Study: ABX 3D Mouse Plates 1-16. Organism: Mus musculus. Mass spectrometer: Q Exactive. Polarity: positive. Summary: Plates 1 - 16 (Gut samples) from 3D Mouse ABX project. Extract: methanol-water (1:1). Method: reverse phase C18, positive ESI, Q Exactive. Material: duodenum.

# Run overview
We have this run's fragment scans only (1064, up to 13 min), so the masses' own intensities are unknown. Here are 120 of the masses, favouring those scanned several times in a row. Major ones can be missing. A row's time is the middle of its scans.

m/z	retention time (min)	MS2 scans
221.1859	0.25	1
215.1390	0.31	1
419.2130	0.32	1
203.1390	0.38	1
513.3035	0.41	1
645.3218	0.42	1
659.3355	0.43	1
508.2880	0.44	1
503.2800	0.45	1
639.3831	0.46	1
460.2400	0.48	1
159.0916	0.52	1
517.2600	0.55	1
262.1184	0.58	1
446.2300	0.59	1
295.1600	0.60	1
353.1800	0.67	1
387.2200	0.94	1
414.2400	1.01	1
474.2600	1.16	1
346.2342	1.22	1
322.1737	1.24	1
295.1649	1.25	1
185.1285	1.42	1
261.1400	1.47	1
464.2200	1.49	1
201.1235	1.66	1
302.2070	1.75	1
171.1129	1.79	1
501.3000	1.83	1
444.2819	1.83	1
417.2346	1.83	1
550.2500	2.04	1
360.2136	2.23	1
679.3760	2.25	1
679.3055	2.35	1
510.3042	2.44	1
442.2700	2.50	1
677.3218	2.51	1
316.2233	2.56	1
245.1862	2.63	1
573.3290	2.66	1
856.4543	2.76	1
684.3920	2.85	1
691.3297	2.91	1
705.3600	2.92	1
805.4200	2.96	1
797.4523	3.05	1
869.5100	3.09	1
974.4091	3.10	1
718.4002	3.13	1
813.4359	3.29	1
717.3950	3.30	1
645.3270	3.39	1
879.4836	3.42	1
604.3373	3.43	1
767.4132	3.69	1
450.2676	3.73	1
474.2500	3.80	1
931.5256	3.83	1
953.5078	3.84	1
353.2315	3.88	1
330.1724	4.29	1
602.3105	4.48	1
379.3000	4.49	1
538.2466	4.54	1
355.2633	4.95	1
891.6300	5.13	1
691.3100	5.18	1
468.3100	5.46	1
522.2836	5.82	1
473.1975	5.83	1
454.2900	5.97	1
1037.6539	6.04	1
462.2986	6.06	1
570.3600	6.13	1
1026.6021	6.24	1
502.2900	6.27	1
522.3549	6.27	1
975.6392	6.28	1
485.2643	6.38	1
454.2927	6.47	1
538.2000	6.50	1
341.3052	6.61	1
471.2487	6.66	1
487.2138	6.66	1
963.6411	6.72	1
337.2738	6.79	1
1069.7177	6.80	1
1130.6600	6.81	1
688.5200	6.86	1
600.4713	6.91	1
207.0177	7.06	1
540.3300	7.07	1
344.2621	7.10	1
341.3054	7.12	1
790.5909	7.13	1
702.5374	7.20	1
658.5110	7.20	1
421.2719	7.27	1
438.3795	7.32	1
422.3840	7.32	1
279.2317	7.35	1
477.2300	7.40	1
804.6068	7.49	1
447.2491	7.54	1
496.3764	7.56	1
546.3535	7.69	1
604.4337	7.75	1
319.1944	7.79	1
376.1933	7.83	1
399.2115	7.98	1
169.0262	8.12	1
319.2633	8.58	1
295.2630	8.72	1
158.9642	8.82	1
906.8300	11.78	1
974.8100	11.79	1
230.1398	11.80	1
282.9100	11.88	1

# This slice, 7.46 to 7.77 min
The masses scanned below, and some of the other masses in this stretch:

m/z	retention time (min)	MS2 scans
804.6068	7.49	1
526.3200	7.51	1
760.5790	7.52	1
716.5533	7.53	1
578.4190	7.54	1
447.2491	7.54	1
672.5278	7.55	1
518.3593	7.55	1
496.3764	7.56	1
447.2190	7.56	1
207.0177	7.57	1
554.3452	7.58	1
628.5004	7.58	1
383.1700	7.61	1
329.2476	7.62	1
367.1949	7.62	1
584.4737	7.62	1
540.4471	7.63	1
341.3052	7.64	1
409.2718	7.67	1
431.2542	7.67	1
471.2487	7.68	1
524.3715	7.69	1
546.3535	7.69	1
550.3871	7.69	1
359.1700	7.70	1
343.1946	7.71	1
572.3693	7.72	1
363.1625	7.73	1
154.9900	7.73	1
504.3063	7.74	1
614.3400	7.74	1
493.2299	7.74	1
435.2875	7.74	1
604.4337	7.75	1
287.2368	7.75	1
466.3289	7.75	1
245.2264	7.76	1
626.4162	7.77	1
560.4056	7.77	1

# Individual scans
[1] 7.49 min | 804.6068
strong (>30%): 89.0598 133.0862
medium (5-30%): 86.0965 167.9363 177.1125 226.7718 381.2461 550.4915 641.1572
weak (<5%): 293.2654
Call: By mass alone: 133.0862 C6H13O3+, 89.0598 C4H9O2+, 86.0965 C5H12N+. Commonly read as 133.0862 (polyethylene glycol unit), 89.0598 (polyethylene glycol unit), though other structures fit. Formula: undetermined. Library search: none.

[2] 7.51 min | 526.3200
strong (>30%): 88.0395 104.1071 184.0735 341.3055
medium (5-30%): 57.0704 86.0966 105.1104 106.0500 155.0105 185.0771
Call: By mass alone: 106.0500 C3H8NO3+, 104.1071 C5H14NO+, 88.0395 C3H6NO2+, 86.0966 C5H12N+, 57.0704 C4H9+. Commonly read as 104.1071 (choline), though other structures fit. Formula: undetermined. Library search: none.

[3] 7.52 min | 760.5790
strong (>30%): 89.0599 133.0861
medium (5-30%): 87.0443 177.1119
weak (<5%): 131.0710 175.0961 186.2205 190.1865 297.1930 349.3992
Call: Tentatively CCCCCCCCCCCCCCOCCOCCOCCOCCOCCOCCOCCOCCOCCOCCOCCOCCO or a related isomer (C38H78O13, [M+NH4]+). Likely class: Organooxygen compounds.
Peak formulas, by exact mass:
- 177.1119: C8H17O4+
- 133.0861: C6H13O3+
- 131.0710: C6H11O3+
- 89.0599: C4H9O2+
- 87.0443: C4H7O2+

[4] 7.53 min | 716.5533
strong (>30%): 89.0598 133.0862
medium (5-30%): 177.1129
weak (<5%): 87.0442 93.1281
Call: Likely formula C36H74O12 ([M+NH4]+, ion C36H78NO12+). Likely class: Organooxygen compounds.
Peak formulas, by exact mass:
- 177.1129: C8H17O4+
- 133.0862: C6H13O3+
- 89.0598: C4H9O2+
- 87.0442: C4H7O2+
Ranked candidates for C36H74O12 [M+NH4]+:
- CCCCCCCCCCCCCCOCCOCCOCCOCCOCCOCCOCCOCCOCCOCCOCCO (46%)
- none of these (54%)

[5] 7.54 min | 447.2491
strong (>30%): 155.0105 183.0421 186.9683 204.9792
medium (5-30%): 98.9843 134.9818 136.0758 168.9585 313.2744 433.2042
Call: Best ion formula, uncertain: C20H41NaO7P+. A better scan would help confirm this.

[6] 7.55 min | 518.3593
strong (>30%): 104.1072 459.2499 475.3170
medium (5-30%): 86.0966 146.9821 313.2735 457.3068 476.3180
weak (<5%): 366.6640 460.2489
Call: Likely formula C25H54NO6P ([M+Na]+, ion C25H54NNaO6P+).
Peak formulas, by exact mass:
- 475.3170: C23H49NaO6P+
- 457.3068: C23H47NaO5P+
- 313.2735: C19H37O3+
- 146.9821: C2H5NaO4P+
- 104.1072: C5H14NO+
- 86.0966: C5H12N+

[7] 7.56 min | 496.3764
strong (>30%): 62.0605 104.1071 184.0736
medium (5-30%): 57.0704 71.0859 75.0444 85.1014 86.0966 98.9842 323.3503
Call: Comes out with scan 6, and together they fit one molecule, C25H54NO6P, as [M+Na]+ there and [M+H]+ here. Tentatively the lipid LPC O-17:0 (C25H54NO6P, [M+H]+).
Peak formulas, by exact mass:
- 184.0736: C5H15NO4P+
- 104.1071: C5H14NO+
- 98.9842: H4O4P+
- 86.0966: C5H12N+
- 85.1014: C6H13+
- 75.0444: C3H7O2+
- 71.0859: C5H11+
- 62.0605: C2H8NO+
- 57.0704: C4H9+

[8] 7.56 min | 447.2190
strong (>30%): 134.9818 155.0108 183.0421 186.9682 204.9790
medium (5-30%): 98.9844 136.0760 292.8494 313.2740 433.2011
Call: By mass alone: 136.0760 C8H10NO+. Formula: undetermined. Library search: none.

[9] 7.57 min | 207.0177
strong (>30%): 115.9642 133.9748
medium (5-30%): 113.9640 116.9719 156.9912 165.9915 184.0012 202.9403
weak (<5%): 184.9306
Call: Likely inorganic or metal-containing ion. A better scan would help confirm this.

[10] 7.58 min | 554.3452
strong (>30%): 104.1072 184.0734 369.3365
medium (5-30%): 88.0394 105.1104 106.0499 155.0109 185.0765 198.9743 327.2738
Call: Likely the lipid LPS 20:0 (C26H52NO9P, [M+H]+).
Peak formulas, by exact mass:
- 369.3365: C23H45O3+
- 184.0734: C5H15NO4P+
- 155.0109: C3H8O5P+
- 106.0499: C3H8NO3+
- 104.1072: C5H14NO+
- 88.0394: C3H6NO2+

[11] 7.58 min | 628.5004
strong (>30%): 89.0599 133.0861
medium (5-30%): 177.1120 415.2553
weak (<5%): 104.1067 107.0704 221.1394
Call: Tentatively CCCCCCCCCCCCCCOCCOCCOCCOCCOCCOCCOCCOCCOCCO or a related isomer (C32H66O10, [M+NH4]+).
Peak formulas, by exact mass:
- 415.2553: C18H39O10+
- 177.1120: C8H17O4+
- 133.0861: C6H13O3+
- 89.0599: C4H9O2+

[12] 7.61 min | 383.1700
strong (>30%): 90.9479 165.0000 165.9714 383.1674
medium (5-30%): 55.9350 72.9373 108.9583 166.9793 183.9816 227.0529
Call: Reads as iron adduct ion (FeC13H33N3O6+). A better scan would help confirm this.

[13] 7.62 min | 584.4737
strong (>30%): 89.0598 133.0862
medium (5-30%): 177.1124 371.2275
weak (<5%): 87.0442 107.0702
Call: Tentatively CCCCCCCCCCCCCCOCCOCCOCCOCCOCCOCCOCCOCCO or a related isomer (C30H62O9, [M+NH4]+).
Peak formulas, by exact mass:
- 371.2275: C16H35O9+
- 177.1124: C8H17O4+
- 133.0862: C6H13O3+
- 89.0598: C4H9O2+

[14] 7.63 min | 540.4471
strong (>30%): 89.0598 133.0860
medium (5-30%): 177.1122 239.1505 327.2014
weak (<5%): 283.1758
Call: Tentatively CCCCCCCCCCCCCCOCCOCCOCCOCCOCCOCCOCCO or a related isomer (C28H58O8, [M+NH4]+).
Peak formulas, by exact mass:
- 327.2014: C14H31O8+

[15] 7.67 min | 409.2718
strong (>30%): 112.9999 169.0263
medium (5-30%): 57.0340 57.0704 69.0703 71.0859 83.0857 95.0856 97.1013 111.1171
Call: Likely formula C20H41O6P ([M+H]+, ion C20H42O6P+).
Peak formulas, by exact mass:
- 169.0263: C4H10O5P+
- 112.9999: CH6O4P+
- 111.1171: C8H15+
- 97.1013: C7H13+
- 95.0856: C7H11+
- 83.0857: C6H11+
- 71.0859: C5H11+
- 69.0703: C5H9+
- 57.0704: C4H9+
- 57.0340: C3H5O+
Ranked candidates for C20H41O6P [M+H]+:
- CCCCCCCCCCCCCCCC1OCC(COP(=O)(O)OC)O1 (in silico) (19%)
- none of these (81%)

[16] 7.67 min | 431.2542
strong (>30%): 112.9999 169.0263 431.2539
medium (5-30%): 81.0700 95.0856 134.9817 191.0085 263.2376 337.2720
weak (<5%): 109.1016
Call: Elutes with scan 15, and together they fit one molecule, C20H41O6P, as [M+H]+ there and [M+Na]+ here. So this ion is probably C20H41NaO6P+.
Peak formulas, by exact mass:
- 431.2539: C20H41NaO6P+ (precursor)
- 337.2720: C19H38NaO3+
- 263.2376: C18H31O+
- 191.0085: C4H9NaO5P+
- 134.9817: CH5NaO4P+
- 95.0856: C7H11+
- 81.0700: C6H9+
Ranked candidates for C20H41O6P [M+Na]+:
- CCCCCCCCCCCCCCCC1OCC(COP(=O)(O)OC)O1 (in silico) (17%)
- none of these (83%)

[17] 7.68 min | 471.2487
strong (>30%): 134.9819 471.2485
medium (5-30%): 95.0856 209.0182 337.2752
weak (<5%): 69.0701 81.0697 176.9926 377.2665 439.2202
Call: Tentatively CCCCCC=CCC=CCCCCCCCC(=O)OCC(O)COP(=O)(O)OC or a related isomer (C22H41O7P, [M+Na]+). Likely class: Glycerophospholipids.
Peak formulas, by exact mass:
- 471.2485: C22H41NaO7P+ (precursor)
- 377.2665: C21H38NaO4+
- 337.2752: C21H37O3+
- 209.0182: C4H11NaO6P+
- 176.9926: C3H7NaO5P+
- 134.9819: CH5NaO4P+
- 95.0856: C7H11+
- 81.0697: C6H9+
- 69.0701: C5H9+

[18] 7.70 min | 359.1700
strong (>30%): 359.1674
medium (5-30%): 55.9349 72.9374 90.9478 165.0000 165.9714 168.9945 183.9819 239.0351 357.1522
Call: Reads as iron adduct ion (FeC17H35O2S+).

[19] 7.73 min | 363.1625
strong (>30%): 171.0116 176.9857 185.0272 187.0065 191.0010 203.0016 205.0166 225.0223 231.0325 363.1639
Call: Tentative formulas, best first: C20H25ClFN2O+ 0.22. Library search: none.

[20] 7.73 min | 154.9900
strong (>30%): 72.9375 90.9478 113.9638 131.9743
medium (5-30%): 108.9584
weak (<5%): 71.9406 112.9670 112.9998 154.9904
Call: Likely inorganic or metal-containing ion.

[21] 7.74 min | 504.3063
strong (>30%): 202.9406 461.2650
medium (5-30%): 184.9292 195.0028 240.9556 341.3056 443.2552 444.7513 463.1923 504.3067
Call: Likely the lipid LPE 18:0 (C23H48NO7P, [M+Na]+).
Peak formulas, by exact mass:
- 504.3067: C23H48NNaO7P+ (precursor)
- 461.2650: C21H43NaO7P+
- 443.2552: C21H41NaO6P+
- 341.3056: C21H41O3+
- 195.0028: C3H9NaO6P+

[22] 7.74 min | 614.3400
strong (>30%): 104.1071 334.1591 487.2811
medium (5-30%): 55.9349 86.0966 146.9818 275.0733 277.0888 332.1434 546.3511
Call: By mass alone: 104.1071 C5H14NO+, 86.0966 C5H12N+. Commonly read as 104.1071 (choline), 86.0966 (leucine or isoleucine immonium), though other structures fit. Formula: undetermined. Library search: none.

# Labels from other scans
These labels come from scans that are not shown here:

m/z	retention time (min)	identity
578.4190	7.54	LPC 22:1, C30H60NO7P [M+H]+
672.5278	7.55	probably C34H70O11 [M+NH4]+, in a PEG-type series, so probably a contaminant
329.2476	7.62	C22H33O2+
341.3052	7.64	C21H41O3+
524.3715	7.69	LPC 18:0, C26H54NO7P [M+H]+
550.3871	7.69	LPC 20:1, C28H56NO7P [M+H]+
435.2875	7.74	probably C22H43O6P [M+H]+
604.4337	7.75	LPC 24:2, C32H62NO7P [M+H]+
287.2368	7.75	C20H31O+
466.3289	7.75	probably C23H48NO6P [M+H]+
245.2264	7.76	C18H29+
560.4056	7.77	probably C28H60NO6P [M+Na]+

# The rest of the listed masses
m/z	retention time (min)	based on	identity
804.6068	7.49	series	likely a PEG-type polymer or detergent, in a series with steps of C2H4O
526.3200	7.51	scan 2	unknown
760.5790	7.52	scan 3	tentatively CCCCCCCCCCCCCCOCCOCCOCCOCCOCCOCCOCCOCCOCCOCCOCCOCCO or an isomer, C38H78O13 [M+NH4]+, usually a lab contaminant
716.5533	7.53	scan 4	probably C36H74O12 [M+NH4]+, in a PEG-type series, so probably a contaminant
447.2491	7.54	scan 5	tentatively C20H41NaO7P+
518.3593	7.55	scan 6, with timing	probably [M+Na]+ of the molecule that gives 496.3764 (tentatively LPC O-17:0)
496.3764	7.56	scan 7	tentatively LPC O-17:0, C25H54NO6P [M+H]+
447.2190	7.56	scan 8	unknown
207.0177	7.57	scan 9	probably an inorganic or metal-containing ion
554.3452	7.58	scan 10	likely LPS 20:0, C26H52NO9P [M+H]+
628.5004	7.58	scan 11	tentatively CCCCCCCCCCCCCCOCCOCCOCCOCCOCCOCCOCCOCCOCCO or an isomer, C32H66O10 [M+NH4]+, usually a lab contaminant
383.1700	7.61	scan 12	probably an iron adduct ion
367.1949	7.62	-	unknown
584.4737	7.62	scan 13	tentatively CCCCCCCCCCCCCCOCCOCCOCCOCCOCCOCCOCCOCCO or an isomer, C30H62O9 [M+NH4]+, usually a lab contaminant
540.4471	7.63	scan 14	tentatively CCCCCCCCCCCCCCOCCOCCOCCOCCOCCOCCOCCO or an isomer, C28H58O8 [M+NH4]+, usually a lab contaminant
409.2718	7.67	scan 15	probably C20H41O6P [M+H]+
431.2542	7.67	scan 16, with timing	probably [M+Na]+ of the molecule that gives 409.2718 (C20H41O6P)
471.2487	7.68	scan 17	tentatively CCCCCC=CCC=CCCCCCCCC(=O)OCC(O)COP(=O)(O)OC or an isomer, C22H41O7P [M+Na]+
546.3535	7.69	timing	probably [M+Na]+ of the molecule that gives 524.3715 (LPC 18:0)
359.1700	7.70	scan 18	probably an iron adduct ion
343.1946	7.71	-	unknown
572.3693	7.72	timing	probably [M+Na]+ of the molecule that gives 550.3871 (LPC 20:1)
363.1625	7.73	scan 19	unknown
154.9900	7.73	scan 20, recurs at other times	probably an inorganic or metal-containing ion (perhaps background, or a peak's tail)
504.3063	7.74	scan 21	likely LPE 18:0, C23H48NO7P [M+Na]+
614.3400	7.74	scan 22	unknown
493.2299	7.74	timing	probably [M+2Na-H]+ of the molecule that gives 471.2487 (tentatively CCCCCC=CCC=CCCCCCCCC(=O)OCC(O)COP(=O)(O)OC or an isomer)
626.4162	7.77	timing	probably [M+Na]+ of the molecule that gives 604.4337 (LPC 24:2)

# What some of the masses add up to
- At 7.56 min, 2 masses probably come from one molecule, tentatively LPC O-17:0 (C25H54NO6P): 496.3764 [M+H]+ and 518.3593 [M+Na]+.
- At 7.67 min, 2 masses probably come from one molecule, C20H41O6P: 409.2718 [M+H]+ and 431.2542 [M+Na]+.
- At 7.68 min, 2 masses probably come from one molecule, tentatively CCCCCC=CCC=CCCCCCCCC(=O)OCC(O)COP(=O)(O)OC or an isomer (C22H41O7P): 471.2487 [M+Na]+ and 493.2299 [M+2Na-H]+.
- At 7.69 min, 2 masses probably come from one molecule, LPC 18:0 (C26H54NO7P): 524.3715 [M+H]+ and 546.3535 [M+Na]+.
- At 7.69 min, 2 masses probably come from one molecule, LPC 20:1 (C28H56NO7P): 550.3871 [M+H]+ and 572.3693 [M+Na]+.
- At 7.75 min, 2 masses probably come from one molecule, LPC 24:2 (C32H62NO7P): 604.4337 [M+H]+ and 626.4162 [M+Na]+.